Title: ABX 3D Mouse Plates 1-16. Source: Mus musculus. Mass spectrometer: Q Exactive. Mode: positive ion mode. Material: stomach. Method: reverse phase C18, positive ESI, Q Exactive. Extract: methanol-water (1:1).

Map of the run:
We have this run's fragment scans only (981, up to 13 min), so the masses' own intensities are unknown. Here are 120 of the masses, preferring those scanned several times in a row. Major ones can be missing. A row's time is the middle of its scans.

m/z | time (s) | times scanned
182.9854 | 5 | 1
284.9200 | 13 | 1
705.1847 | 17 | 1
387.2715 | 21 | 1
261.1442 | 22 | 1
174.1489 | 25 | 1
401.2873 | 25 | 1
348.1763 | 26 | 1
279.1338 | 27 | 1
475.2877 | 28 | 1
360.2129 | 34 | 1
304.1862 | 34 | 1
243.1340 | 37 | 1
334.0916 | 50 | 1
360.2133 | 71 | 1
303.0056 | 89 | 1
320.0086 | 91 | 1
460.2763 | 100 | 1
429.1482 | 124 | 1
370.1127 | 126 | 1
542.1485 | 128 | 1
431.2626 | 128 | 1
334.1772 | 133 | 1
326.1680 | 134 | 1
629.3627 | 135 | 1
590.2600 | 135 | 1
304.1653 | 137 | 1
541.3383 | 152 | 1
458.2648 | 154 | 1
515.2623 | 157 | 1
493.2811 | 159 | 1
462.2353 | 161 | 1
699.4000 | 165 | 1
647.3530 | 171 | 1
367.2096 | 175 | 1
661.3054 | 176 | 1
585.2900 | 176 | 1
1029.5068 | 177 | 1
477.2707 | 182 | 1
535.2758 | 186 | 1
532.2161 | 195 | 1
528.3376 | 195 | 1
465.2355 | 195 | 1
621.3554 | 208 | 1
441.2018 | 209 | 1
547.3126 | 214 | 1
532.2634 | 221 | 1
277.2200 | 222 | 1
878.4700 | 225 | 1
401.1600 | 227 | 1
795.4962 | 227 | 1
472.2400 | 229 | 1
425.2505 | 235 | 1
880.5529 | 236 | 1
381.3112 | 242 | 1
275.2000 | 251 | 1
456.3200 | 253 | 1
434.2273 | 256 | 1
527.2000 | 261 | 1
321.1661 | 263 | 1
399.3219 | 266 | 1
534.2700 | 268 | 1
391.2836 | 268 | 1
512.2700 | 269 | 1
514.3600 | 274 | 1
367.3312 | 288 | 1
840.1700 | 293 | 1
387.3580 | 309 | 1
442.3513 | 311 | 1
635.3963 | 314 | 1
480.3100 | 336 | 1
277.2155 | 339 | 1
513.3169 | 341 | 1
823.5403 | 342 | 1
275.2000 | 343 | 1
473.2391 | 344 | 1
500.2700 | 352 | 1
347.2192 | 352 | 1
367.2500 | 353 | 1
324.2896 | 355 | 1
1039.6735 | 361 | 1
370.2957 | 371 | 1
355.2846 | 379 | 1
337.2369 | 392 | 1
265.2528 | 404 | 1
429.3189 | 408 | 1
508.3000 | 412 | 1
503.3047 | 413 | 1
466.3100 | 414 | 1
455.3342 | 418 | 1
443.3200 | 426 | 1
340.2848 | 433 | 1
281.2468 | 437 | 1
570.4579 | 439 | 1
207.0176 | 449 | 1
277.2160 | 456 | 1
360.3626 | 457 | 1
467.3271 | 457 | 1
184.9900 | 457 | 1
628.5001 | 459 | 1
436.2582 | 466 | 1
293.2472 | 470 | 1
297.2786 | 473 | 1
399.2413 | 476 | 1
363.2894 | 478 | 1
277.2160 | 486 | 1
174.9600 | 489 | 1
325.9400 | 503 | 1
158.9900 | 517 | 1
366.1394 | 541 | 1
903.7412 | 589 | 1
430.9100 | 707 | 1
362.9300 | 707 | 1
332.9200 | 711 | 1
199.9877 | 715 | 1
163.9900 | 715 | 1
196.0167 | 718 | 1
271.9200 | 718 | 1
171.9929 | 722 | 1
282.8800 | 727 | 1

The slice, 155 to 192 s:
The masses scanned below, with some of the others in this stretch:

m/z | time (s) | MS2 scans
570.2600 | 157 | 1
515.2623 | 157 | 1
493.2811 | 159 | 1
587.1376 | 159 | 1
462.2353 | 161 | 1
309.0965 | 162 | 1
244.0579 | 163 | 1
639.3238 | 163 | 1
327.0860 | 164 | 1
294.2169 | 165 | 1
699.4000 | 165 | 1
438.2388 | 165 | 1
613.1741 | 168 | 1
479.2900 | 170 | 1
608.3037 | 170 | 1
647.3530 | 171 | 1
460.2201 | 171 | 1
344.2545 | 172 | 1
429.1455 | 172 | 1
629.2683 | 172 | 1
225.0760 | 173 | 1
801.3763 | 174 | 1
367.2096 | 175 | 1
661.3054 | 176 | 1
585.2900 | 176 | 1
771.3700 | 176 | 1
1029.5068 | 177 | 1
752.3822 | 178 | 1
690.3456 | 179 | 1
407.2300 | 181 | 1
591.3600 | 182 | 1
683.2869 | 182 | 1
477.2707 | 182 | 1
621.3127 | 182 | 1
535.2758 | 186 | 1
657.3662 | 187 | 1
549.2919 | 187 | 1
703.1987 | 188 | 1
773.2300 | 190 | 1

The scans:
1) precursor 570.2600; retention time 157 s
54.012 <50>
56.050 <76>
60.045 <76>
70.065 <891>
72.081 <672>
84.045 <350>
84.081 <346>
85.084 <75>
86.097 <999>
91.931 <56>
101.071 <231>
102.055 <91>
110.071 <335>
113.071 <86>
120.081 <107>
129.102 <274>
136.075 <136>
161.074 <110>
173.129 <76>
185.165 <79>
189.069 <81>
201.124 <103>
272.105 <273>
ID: Ion formula C25H40N5O8S+; adduct and structure open. Confidence 0.95. Likely class: Carboxylic acids and derivatives. This scan alone may not settle the call.
Peaks: 56.050: C3H6N+ | 60.045: C2H6NO+ | 70.065: C4H8N+ | 72.081: C4H10N+ | 84.045: C4H6NO+ | 84.081: C5H10N+ | 86.097: C5H12N+ | 101.071: C4H9N2O+ | 102.055: C4H8NO2+ | 110.071: C5H8N3+ | 113.071: C5H9N2O+ | 120.081: C8H10N+ | 129.102: C6H13N2O+ | 136.075: C8H10NO+ | 161.074: C6H13N2OS+ | 173.129: C8H17N2O2+ | 185.165: C10H21N2O+ | 201.124: C9H17N2O3+

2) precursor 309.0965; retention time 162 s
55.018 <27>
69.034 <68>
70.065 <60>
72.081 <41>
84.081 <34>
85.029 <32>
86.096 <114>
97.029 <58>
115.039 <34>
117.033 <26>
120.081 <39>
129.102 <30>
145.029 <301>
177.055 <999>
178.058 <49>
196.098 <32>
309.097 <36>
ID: Mass differences fit C5H8O4 to 177.055. Low-mass fragments fit 97.029 C5H5O2+, 86.096 C5H12N+, 70.065 C4H8N+, 69.034 C4H5O+.

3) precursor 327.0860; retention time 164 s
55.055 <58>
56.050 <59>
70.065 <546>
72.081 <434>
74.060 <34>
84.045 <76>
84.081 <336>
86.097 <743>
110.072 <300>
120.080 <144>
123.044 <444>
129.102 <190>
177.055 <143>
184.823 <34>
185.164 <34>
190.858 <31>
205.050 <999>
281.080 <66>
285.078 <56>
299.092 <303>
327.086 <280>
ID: Mass differences fit CO to 299.092. Low-mass fragments fit 129.102 C6H13N2O+, 123.044 C7H7O2+, 120.080 C8H10N+, 86.097 C5H12N+, 84.081 C5H10N+, 84.045 C4H6NO+, 72.081 C4H10N+, 70.065 C4H8N+, 56.050 C3H6N+, 55.055 C4H7+. Often a marker: 86.097 (leucine or isoleucine immonium), 84.081 (lysine or pipecolate immonium), 70.065 (proline immonium); isomers are possible.

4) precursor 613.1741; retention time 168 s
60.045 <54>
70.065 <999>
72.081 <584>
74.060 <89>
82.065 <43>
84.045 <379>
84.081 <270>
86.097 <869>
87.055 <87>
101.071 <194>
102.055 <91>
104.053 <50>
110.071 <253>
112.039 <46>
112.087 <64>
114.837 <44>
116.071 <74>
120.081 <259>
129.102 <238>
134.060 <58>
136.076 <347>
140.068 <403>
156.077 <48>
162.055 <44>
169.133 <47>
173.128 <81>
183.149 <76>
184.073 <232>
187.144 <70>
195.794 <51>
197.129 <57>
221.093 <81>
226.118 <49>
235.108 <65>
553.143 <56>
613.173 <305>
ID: Low-mass fragments fit 120.081 C8H10N+, 116.071 C5H10NO2+, 112.087 C5H10N3+, 110.071 C5H8N3+, 102.055 C4H8NO2+, 101.071 C4H9N2O+, 87.055 C3H7N2O+, 86.097 C5H12N+, 84.081 C5H10N+, 84.045 C4H6NO+, 74.060 C3H8NO+, 72.081 C4H10N+, 70.065 C4H8N+, 60.045 C2H6NO+. Often a marker: 120.081 (phenylalanine immonium), 110.071 (histidine immonium), 84.081 (lysine or pipecolate immonium); isomers are possible.

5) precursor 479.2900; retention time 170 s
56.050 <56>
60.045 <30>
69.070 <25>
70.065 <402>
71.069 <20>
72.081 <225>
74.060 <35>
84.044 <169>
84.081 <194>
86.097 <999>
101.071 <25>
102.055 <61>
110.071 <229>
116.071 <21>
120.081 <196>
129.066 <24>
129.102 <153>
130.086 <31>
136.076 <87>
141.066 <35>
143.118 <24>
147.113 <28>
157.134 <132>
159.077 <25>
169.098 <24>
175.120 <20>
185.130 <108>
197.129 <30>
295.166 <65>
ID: Formula candidates: C29H39N2O4+ 0.59. The first would be C29H38N2O4 as [M+H]+. If C29H39N2O4+: assigned ions: 295.166 C15H23N2O4+, 185.130 C9H17N2O2+, 157.134 C8H17N2O+, 136.076 C8H10NO+, 129.102 C6H13N2O+, 120.081 C8H10N+, 102.055 C4H8NO2+, 86.097 C5H12N+, 84.081 C5H10N+, 84.044 C4H6NO+, 72.081 C4H10N+, 70.065 C4H8N+, 56.050 C3H6N+.

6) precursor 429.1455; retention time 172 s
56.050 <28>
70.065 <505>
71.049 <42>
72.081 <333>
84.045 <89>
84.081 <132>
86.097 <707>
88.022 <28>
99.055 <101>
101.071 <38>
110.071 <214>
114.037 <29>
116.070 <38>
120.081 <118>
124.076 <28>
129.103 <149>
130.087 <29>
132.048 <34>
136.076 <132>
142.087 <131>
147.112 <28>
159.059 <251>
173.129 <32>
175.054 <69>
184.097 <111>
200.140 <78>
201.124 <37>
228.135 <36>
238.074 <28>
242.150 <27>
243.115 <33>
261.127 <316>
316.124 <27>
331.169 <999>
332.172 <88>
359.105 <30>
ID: Best ion formula, uncertain: C15H30N2O8PS+. Confidence 0.68.
Candidates for C15H29N2O8PS [M+H]+, with the chance of each: butanoyl-4'-phosphopantetheine, CCCC(=O)SCCNC(=O)CCNC(=O)C(O)C(C)(C)COP(=O)(O)O: 0.23 | other: 0.77
Peaks: 70.065: C4H8N+ | 71.049: C4H7O+ | 72.081: C4H10N+ | 84.045: C4H6NO+ | 84.081: C5H10N+ | 86.097: C5H12N+ | 99.055: C4H7N2O+ | 120.081: C8H10N+ | 129.103: C6H13N2O+ | 136.076: C8H10NO+ | 142.087: C7H12NO2+ | 159.059: C6H11N2OS+ | 184.097: C9H14NO3+ | 261.127: C11H21N2O3S+ | 331.169: C15H27N2O4S+ (loss of H3PO4)

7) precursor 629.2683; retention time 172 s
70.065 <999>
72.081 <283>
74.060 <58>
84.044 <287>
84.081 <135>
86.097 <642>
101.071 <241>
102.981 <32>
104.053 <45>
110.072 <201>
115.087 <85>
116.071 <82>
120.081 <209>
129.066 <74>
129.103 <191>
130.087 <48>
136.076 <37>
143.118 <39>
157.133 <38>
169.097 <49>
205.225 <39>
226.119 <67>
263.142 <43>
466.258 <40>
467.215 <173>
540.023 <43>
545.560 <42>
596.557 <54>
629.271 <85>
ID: Mass differences fit C6H10O5 to 467.215. Low-mass fragments fit 129.103 C6H13N2O+, 129.066 C5H9N2O2+, 120.081 C8H10N+, 116.071 C5H10NO2+, 115.087 C5H11N2O+, 101.071 C4H9N2O+, 86.097 C5H12N+, 84.081 C5H10N+, 84.044 C4H6NO+, 74.060 C3H8NO+, 72.081 C4H10N+, 70.065 C4H8N+. Often a marker: 120.081 (phenylalanine immonium), 86.097 (leucine or isoleucine immonium), 84.044 (glutamate or glutamine fragment); isomers are possible.

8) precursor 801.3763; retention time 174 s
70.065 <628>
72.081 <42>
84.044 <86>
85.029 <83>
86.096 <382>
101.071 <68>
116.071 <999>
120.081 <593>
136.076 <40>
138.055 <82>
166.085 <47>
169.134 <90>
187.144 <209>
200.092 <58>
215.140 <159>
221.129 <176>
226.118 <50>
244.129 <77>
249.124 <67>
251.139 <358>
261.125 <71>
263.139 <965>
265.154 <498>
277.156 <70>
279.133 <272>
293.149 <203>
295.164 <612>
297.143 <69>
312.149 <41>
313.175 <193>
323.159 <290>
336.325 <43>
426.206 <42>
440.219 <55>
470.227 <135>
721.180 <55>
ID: Low-mass fragments fit 138.055 C7H8NO2+, 120.081 C8H10N+, 116.071 C5H10NO2+, 101.071 C4H9N2O+, 86.096 C5H12N+, 85.029 C4H5O2+, 84.044 C4H6NO+, 70.065 C4H8N+. Often a marker: 120.081 (phenylalanine immonium), 86.096 (leucine or isoleucine immonium), 70.065 (proline immonium); isomers are possible.

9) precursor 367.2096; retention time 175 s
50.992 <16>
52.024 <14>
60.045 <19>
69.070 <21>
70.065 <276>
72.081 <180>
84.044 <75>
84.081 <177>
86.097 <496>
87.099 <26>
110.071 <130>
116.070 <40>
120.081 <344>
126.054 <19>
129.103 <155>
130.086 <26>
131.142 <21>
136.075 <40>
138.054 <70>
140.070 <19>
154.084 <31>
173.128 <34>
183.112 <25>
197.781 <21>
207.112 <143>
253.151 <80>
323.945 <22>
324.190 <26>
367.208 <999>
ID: Low-mass fragments fit 130.086 C6H12NO2+, 129.103 C6H13N2O+, 120.081 C8H10N+, 116.070 C5H10NO2+, 110.071 C5H8N3+, 86.097 C5H12N+, 84.081 C5H10N+, 84.044 C4H6NO+, 72.081 C4H10N+, 70.065 C4H8N+. Often a marker: 120.081 (phenylalanine immonium), 110.071 (histidine immonium), 86.097 (leucine or isoleucine immonium); isomers are possible.

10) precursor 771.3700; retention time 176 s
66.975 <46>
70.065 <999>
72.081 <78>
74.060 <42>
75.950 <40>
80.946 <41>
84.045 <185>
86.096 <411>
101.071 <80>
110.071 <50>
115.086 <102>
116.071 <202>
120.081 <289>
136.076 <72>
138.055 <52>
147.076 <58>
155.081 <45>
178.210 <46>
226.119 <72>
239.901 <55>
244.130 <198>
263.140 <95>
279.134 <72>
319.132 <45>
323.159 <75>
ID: Best ion formula, uncertain: C33H55N8O11S+. Another ion of the same compound would help confirm this. Confidence 0.78.
Peaks: 70.065: C4H8N+ | 72.081: C4H10N+ | 74.060: C3H8NO+ | 84.045: C4H6NO+ | 86.096: C5H12N+ | 101.071: C4H9N2O+ | 110.071: C5H8N3+ | 115.086: C5H11N2O+ | 116.071: C5H10NO2+ | 120.081: C8H10N+ | 136.076: C8H10NO+ | 138.055: C7H8NO2+ | 147.076: C5H11N2O3+ | 155.081: C7H11N2O2+ | 226.119: C10H16N3O3+

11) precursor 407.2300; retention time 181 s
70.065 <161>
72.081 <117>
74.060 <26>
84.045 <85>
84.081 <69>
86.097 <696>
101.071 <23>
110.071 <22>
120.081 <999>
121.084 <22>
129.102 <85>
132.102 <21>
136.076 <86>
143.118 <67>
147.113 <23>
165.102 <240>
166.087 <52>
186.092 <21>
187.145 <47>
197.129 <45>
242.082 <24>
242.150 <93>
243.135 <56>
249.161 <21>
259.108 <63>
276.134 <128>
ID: C20H31N4O5+; most likely C20H30N4O5 as [M+H]+. No structure assigned. Confidence 0.99. Likely class: Polypeptides.
Candidates for C20H30N4O5 [M+H]+, with the chance of each: Gln-Phe-Ile, CCC(C)C(NC(=O)C(Cc1ccccc1)NC(=O)C(N)CCC(N)=O)C(=O)O: 0.15 | other: 0.85
Peaks: 70.065: C4H8N+ | 72.081: C4H10N+ | 84.045: C4H6NO+ | 84.081: C5H10N+ | 86.097: C5H12N+ | 120.081: C8H10N+ | 129.102: C6H13N2O+ | 136.076: C8H10NO+ | 143.118: C7H15N2O+ | 165.102: C9H13N2O+ | 166.087: C9H12NO2+ | 187.145: C9H19N2O2+ | 197.129: C10H17N2O2+ | 242.150: C11H20N3O3+ | 243.135: C11H19N2O4+ | 259.108: C14H15N2O3+ | 276.134: C14H18N3O3+

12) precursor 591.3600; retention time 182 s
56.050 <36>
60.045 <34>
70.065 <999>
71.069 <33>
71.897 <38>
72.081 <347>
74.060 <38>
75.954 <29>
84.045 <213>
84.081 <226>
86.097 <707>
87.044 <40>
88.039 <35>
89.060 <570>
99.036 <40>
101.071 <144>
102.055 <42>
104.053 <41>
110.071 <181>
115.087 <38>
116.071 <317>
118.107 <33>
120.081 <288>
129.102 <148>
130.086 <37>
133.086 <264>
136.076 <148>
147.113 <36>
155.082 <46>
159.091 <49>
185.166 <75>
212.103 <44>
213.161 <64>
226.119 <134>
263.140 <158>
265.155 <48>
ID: Low-mass fragments fit 136.076 C8H10NO+, 120.081 C8H10N+, 116.071 C5H10NO2+, 110.071 C5H8N3+, 101.071 C4H9N2O+, 89.060 C4H9O2+, 86.097 C5H12N+, 84.081 C5H10N+, 84.045 C4H6NO+, 72.081 C4H10N+, 70.065 C4H8N+. Often a marker: 120.081 (phenylalanine immonium), 110.071 (histidine immonium), 89.060 (polyethylene glycol unit); isomers are possible.

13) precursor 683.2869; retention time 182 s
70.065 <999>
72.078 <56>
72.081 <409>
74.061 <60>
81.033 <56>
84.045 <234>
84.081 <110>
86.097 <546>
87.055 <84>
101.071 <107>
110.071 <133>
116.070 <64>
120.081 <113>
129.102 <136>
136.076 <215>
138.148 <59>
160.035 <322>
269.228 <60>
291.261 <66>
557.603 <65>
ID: Low-mass fragments fit 120.081 C8H10N+, 116.070 C5H10NO2+, 110.071 C5H8N3+, 101.071 C4H9N2O+, 87.055 C3H7N2O+, 86.097 C5H12N+, 84.081 C5H10N+, 84.045 C4H6NO+, 74.061 C3H8NO+, 72.081 C4H10N+, 70.065 C4H8N+. Often a marker: 86.097 (leucine or isoleucine immonium), 84.045 (glutamate or glutamine fragment), 70.065 (proline immonium); isomers are possible.

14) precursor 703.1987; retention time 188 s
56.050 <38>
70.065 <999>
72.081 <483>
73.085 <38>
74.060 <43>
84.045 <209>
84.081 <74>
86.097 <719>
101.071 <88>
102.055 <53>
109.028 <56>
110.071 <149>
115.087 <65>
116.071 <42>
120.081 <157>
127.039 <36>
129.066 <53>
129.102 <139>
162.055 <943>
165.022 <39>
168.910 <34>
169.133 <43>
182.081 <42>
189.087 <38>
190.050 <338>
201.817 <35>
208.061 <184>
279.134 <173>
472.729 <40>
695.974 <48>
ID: Low-mass fragments fit 129.066 C5H9N2O2+, 120.081 C8H10N+, 115.087 C5H11N2O+, 110.071 C5H8N3+, 102.055 C4H8NO2+, 101.071 C4H9N2O+, 86.097 C5H12N+, 84.081 C5H10N+, 84.045 C4H6NO+, 72.081 C4H10N+, 70.065 C4H8N+. Often a marker: 120.081 (phenylalanine immonium), 86.097 (leucine or isoleucine immonium), 84.045 (glutamate or glutamine fragment); isomers are possible. Formula candidates: C32H35N2O16+ 0.19.

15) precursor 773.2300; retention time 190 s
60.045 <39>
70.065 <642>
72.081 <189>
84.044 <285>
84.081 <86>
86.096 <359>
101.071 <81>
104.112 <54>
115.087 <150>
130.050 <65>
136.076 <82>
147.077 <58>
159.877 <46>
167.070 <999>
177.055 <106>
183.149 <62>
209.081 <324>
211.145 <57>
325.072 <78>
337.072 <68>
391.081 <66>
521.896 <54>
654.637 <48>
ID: Low-mass fragments fit 147.077 C5H11N2O3+, 136.076 C8H10NO+, 130.050 C5H8NO3+, 115.087 C5H11N2O+, 101.071 C4H9N2O+, 86.096 C5H12N+, 84.081 C5H10N+, 84.044 C4H6NO+, 72.081 C4H10N+, 70.065 C4H8N+. Often a marker: 86.096 (leucine or isoleucine immonium), 84.044 (glutamate or glutamine fragment), 70.065 (proline immonium); isomers are possible.

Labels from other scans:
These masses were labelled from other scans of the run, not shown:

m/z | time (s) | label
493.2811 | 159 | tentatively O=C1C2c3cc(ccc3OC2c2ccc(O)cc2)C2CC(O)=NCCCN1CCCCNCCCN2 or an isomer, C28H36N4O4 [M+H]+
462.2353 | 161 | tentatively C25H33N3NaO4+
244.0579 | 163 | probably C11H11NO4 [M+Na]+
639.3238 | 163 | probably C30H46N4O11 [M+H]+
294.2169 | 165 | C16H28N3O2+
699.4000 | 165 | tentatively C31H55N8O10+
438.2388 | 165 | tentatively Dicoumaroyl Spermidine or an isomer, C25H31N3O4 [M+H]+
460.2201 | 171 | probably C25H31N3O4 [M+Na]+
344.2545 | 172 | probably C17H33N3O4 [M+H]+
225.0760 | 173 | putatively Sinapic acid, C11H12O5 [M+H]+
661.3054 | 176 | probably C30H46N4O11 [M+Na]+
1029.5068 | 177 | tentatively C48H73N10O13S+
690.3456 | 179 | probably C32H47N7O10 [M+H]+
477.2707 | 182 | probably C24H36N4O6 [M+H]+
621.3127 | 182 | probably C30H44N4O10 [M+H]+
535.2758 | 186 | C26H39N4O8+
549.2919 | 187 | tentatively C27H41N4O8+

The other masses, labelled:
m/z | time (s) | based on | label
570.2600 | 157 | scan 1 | probably C25H40N5O8S+
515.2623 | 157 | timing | probably [M+Na]+ of the molecule that gives 493.2811 (C28H36N4O4)
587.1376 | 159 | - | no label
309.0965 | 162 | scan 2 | no label
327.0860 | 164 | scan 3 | no label
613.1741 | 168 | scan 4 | no label
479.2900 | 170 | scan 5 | no label
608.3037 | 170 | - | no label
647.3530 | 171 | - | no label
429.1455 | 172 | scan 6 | tentatively C15H30N2O8PS+
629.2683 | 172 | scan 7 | no label
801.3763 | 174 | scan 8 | no label
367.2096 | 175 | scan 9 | no label
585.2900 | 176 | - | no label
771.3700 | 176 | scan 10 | tentatively C33H55N8O11S+
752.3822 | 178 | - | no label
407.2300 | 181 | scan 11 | probably C20H30N4O5 [M+H]+
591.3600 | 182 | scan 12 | no label
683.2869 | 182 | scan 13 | no label
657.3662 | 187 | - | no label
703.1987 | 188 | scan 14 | no label
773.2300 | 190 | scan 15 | no label

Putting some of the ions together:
- At 159 s, 2 masses probably come from one molecule, tentatively O=C1C2c3cc(ccc3OC2c2ccc(O)cc2)C2CC(O)=NCCCN1CCCCNCCCN2 or an isomer (C28H36N4O4): 493.2811 [M+H]+ and 515.2623 [M+Na]+.